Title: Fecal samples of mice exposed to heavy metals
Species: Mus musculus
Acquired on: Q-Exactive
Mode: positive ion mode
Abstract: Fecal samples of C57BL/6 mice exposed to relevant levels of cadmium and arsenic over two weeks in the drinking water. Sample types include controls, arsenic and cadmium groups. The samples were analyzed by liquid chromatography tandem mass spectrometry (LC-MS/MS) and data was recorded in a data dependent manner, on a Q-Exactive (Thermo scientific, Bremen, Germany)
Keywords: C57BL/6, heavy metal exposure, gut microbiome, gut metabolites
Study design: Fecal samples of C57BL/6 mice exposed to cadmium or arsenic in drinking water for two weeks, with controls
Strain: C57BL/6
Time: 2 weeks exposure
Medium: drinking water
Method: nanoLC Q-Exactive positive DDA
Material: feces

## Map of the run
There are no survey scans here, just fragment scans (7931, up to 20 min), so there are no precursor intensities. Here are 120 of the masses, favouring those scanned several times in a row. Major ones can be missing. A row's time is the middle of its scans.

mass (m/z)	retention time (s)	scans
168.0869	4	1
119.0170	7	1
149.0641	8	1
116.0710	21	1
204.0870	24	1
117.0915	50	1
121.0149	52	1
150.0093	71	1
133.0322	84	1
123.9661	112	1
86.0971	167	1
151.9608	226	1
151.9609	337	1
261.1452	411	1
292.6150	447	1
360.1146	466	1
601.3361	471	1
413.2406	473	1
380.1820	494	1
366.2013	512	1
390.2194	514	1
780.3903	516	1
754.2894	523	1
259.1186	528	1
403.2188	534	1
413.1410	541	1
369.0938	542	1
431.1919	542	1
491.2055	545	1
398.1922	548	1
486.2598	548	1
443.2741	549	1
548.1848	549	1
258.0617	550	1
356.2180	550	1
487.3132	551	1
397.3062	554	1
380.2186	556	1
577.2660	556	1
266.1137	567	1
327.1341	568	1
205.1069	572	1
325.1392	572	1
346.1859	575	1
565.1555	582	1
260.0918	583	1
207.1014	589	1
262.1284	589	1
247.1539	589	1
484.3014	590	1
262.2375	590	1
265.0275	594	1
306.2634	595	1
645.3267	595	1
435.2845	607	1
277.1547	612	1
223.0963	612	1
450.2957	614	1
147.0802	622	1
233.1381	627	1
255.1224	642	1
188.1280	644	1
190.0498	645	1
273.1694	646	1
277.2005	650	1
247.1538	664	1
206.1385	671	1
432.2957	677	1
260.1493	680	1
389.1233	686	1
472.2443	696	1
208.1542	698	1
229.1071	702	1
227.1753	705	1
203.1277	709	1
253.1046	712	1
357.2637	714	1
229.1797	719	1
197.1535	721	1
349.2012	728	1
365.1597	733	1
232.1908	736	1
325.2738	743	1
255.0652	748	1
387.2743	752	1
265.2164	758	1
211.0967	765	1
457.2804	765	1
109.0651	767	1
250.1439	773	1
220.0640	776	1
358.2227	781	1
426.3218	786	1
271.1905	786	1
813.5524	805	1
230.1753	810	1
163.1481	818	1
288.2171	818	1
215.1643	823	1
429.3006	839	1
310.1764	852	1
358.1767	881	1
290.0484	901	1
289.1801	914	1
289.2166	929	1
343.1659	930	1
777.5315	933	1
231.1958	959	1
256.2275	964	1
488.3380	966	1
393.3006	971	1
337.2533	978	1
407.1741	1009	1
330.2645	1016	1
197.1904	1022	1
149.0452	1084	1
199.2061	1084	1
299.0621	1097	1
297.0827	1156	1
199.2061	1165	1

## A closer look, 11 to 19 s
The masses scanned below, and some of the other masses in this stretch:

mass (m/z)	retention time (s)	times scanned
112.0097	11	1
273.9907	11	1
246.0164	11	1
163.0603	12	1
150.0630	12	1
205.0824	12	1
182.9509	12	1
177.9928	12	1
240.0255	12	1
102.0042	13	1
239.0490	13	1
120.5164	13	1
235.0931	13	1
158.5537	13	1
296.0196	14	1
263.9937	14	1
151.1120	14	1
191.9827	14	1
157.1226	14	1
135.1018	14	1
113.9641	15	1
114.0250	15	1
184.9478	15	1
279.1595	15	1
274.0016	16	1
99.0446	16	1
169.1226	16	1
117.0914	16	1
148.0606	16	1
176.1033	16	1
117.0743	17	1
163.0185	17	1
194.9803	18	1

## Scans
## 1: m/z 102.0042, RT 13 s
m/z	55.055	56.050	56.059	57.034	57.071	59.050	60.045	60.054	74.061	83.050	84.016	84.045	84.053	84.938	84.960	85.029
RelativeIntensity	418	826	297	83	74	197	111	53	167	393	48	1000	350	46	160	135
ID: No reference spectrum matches. No confident formula.

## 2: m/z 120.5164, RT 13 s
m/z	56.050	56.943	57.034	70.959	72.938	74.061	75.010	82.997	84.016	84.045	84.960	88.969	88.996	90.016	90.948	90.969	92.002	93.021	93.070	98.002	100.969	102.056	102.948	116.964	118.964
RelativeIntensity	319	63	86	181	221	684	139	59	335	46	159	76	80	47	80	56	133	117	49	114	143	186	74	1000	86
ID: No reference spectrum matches. No confident formula.

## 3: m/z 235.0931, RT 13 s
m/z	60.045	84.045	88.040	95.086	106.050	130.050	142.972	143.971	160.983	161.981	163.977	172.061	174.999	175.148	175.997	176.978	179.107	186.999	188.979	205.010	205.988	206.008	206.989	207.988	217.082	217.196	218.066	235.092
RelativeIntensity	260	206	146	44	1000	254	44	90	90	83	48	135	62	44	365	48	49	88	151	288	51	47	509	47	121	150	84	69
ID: [M+H]+ of C8H14N2O6, probably NC(CCC(=O)NC(CO)C(=O)O)C(=O)O. Class: Carboxylic acids and derivatives.
Peak assignments:
  235.092: C8H15N2O6+ precursor
  218.066: C8H12NO6+
  217.082: C8H13N2O5+
  172.061: C7H10NO4+
  130.050: C5H8NO3+
  106.050: C3H8NO3+
  95.086: C7H11+
  88.040: C3H6NO2+
  84.045: C4H6NO+
  60.045: C2H6NO+
Ranked candidates for C8H14N2O6 [M+H]+:
  NC(CCC(=O)NC(CO)C(=O)O)C(=O)O (0.70)
  none of these (0.30)

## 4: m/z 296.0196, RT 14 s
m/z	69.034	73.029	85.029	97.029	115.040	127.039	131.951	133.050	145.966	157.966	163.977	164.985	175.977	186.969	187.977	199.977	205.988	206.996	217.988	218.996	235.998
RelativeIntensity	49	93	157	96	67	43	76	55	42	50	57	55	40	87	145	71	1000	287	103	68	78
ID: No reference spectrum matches. No confident formula. By mass alone: 115.040 C5H7O3+, 85.029 C4H5O2+, 73.029 C3H5O2+.

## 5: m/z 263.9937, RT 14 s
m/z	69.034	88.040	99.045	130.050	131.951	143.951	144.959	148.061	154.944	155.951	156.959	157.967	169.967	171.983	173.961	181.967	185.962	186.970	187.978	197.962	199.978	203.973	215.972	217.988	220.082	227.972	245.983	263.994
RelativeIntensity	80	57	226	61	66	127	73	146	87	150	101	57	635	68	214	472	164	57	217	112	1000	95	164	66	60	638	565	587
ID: Reads as inorganic or metal-containing ion.

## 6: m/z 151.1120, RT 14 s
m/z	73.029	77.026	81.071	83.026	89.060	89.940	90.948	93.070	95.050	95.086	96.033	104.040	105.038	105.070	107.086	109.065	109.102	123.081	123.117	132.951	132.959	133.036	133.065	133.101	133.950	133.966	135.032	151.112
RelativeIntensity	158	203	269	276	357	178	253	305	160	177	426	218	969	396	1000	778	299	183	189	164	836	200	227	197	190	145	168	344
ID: The ion is C10H15O+. Much of the strong signal is not assigned to this ion.

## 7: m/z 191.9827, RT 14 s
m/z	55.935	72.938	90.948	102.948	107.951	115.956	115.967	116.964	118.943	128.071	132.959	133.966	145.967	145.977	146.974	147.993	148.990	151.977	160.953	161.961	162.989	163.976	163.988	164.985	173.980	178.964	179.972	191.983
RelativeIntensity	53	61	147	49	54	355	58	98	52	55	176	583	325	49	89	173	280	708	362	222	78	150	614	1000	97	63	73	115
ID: Reads as inorganic or metal-containing ion.

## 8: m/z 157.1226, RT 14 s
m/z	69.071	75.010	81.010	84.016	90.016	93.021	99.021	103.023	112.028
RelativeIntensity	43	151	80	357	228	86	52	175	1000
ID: C9H17O2+; most likely C9H16O2 as [M+H]+. No structure assigned. Much of the strong signal is not assigned to this ion.

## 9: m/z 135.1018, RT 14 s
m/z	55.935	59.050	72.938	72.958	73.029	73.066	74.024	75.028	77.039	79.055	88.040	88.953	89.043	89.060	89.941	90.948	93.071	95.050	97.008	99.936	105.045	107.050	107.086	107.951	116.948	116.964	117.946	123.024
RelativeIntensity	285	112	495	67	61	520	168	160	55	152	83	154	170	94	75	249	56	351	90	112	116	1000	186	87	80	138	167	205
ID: C6H15O3+; most likely C6H14O3 as [M+H]+. No structure assigned. Much of the strong signal is not assigned to this ion.

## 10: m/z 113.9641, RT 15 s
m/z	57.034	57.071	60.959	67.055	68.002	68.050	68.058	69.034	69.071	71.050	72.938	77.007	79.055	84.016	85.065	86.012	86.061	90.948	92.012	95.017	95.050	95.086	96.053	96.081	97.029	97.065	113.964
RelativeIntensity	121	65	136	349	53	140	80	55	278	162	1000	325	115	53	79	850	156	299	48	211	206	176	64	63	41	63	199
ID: Reads as iron adduct ion (FeC2H4NO+). A better scan would help confirm this.

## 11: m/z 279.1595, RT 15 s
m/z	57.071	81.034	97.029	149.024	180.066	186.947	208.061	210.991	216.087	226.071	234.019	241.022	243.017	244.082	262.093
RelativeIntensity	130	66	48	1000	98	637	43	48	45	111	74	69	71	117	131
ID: C16H23O4+; most likely C16H22O4 as [M+H]+. No structure assigned. Class: Benzene and substituted derivatives. A better scan would help confirm this.
Peak assignments:
  149.024: C8H5O3+
  97.029: C5H5O2+
  81.034: C5H5O+
  57.071: C4H9+
Ranked candidates for C16H22O4 [M+H]+:
  Octyl hydrogen phthalate, CCCCCCCCOC(=O)c1ccccc1C(=O)O (0.06)
  Diisobutyl phthalate, CC(C)COC(=O)c1ccccc1C(=O)OCC(C)C (0.06)
  Dibutyl phthalate, CCCCOC(=O)c1ccccc1C(=O)OCCCC (0.05)
  2-Methyl butyl propyl phthalate, CCCOC(=O)c1ccccc1C(=O)OCC(C)CC (0.04)
  none of these (0.79)

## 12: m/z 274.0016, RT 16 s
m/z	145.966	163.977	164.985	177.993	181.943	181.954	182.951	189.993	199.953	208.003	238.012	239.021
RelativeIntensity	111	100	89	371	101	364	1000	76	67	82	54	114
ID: Reads as inorganic or metal-containing ion.

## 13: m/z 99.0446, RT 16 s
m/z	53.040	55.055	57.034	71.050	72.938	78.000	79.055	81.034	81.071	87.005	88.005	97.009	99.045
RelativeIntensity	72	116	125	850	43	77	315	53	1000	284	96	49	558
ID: Best ion formula, uncertain: C5H7O2+.

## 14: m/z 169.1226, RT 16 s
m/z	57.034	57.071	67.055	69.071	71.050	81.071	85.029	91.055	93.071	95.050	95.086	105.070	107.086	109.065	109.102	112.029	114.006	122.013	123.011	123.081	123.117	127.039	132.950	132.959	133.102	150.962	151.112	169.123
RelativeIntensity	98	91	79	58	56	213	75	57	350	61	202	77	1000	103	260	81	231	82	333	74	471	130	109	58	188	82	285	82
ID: C10H17O2+; most likely C10H16O2 as [M+H]+. No structure assigned.
Peak assignments:
  169.123: C10H17O2+ precursor
  151.112: C10H15O+
  133.102: C10H13+
  123.117: C9H15+
  123.081: C8H11O+
  109.102: C8H13+
  109.065: C7H9O+
  107.086: C8H11+
  105.070: C8H9+
  95.086: C7H11+
  95.050: C6H7O+
  93.071: C7H9+
  91.055: C7H7+
  85.029: C4H5O2+
  81.071: C6H9+
  71.050: C4H7O+
  69.071: C5H9+
  67.055: C5H7+
  57.071: C4H9+
  57.034: C3H5O+

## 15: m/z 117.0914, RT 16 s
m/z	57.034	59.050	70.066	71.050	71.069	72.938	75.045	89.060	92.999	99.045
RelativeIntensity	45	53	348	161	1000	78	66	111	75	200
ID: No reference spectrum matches. No confident formula. Neutral losses: C2H4 to 89.060, C2H6O to 71.050. By mass alone: 89.060 C4H9O2+, 75.045 C3H7O2+, 71.050 C4H7O+, 70.066 C4H8N+, 59.050 C3H7O+.

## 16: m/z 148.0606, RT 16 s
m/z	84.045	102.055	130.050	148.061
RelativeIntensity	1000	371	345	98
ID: glutamic acid, C5H9NO4, [M+H]+, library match (level 2). SMILES NC(CCC(=O)O)C(=O)O.
Peak assignments:
  148.061: C5H10NO4+ precursor
  130.050: C5H8NO3+
  102.055: C4H8NO2+
  84.045: C4H6NO+

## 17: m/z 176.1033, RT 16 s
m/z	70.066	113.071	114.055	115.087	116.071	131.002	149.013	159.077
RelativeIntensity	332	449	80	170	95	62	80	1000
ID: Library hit: Citrulline; C6H13N3O3; [M+H]+; NC(=O)NCCCC(N)C(=O)O. Belongs to Organic acids and derivatives > Carboxylic acids and derivatives.
Peak assignments:
  159.077: C6H11N2O3+
  116.071: C5H10NO2+
  115.087: C5H11N2O+
  114.055: C5H8NO2+
  113.071: C5H9N2O+
  70.066: C4H8N+

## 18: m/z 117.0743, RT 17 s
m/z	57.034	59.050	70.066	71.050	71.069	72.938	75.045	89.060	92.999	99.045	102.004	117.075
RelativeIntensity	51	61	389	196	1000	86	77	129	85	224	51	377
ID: The ion is C5H10NO2+. What was isolated is the M+1 isotope of that ion.

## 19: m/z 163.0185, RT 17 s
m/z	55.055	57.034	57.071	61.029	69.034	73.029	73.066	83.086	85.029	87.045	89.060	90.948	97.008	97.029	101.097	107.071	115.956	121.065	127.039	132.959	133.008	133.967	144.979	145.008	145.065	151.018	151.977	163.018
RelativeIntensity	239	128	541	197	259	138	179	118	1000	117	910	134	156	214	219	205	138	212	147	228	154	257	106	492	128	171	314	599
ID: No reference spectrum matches. No confident formula. Neutral losses: H2O to 145.008, CH2O to 133.008. By mass alone: 87.045 C4H7O2+, 85.029 C4H5O2+, 73.029 C3H5O2+, 69.034 C4H5O+, 61.029 C2H5O2+, 57.034 C3H5O+, 55.055 C4H7+.

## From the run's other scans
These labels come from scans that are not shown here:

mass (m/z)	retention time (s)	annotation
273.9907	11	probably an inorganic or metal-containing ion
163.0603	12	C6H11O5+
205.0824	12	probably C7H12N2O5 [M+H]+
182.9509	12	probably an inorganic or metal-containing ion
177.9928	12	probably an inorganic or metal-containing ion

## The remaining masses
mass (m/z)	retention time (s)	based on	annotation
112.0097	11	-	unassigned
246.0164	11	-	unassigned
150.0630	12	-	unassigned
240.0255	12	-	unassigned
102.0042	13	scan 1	unassigned
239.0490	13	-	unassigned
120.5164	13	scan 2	unassigned
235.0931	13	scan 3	likely NC(CCC(=O)NC(CO)C(=O)O)C(=O)O, C8H14N2O6 [M+H]+
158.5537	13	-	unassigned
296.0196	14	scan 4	unassigned
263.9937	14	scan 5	probably an inorganic or metal-containing ion
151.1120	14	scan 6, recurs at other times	probably C10H15O+ (the spectrum may be mixed) (perhaps background, or a peak's tail)
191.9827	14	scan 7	probably an inorganic or metal-containing ion
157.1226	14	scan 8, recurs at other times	probably C9H16O2 [M+H]+ (the spectrum may be mixed) (perhaps background, or a peak's tail)
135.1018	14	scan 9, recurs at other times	probably C6H14O3 [M+H]+ (the spectrum may be mixed) (perhaps background, or a peak's tail)
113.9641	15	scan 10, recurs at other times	probably an iron adduct ion (perhaps background, or a peak's tail)
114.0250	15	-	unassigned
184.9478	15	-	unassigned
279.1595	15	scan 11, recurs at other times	probably C16H22O4 [M+H]+ (perhaps background, or a peak's tail)
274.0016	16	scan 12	probably an inorganic or metal-containing ion
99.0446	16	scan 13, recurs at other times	tentatively C5H7O2+ (perhaps background, or a peak's tail)
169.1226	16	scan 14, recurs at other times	probably C10H16O2 [M+H]+ (perhaps background, or a peak's tail)
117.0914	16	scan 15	unassigned
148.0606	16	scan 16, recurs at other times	putatively glutamic acid, C5H9NO4 [M+H]+ (perhaps background, or a peak's tail)
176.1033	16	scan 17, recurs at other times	putatively Citrulline, C6H13N3O3 [M+H]+ (perhaps background, or a peak's tail)
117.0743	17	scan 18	perhaps an isotope peak of C5H10NO2+
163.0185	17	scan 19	unassigned
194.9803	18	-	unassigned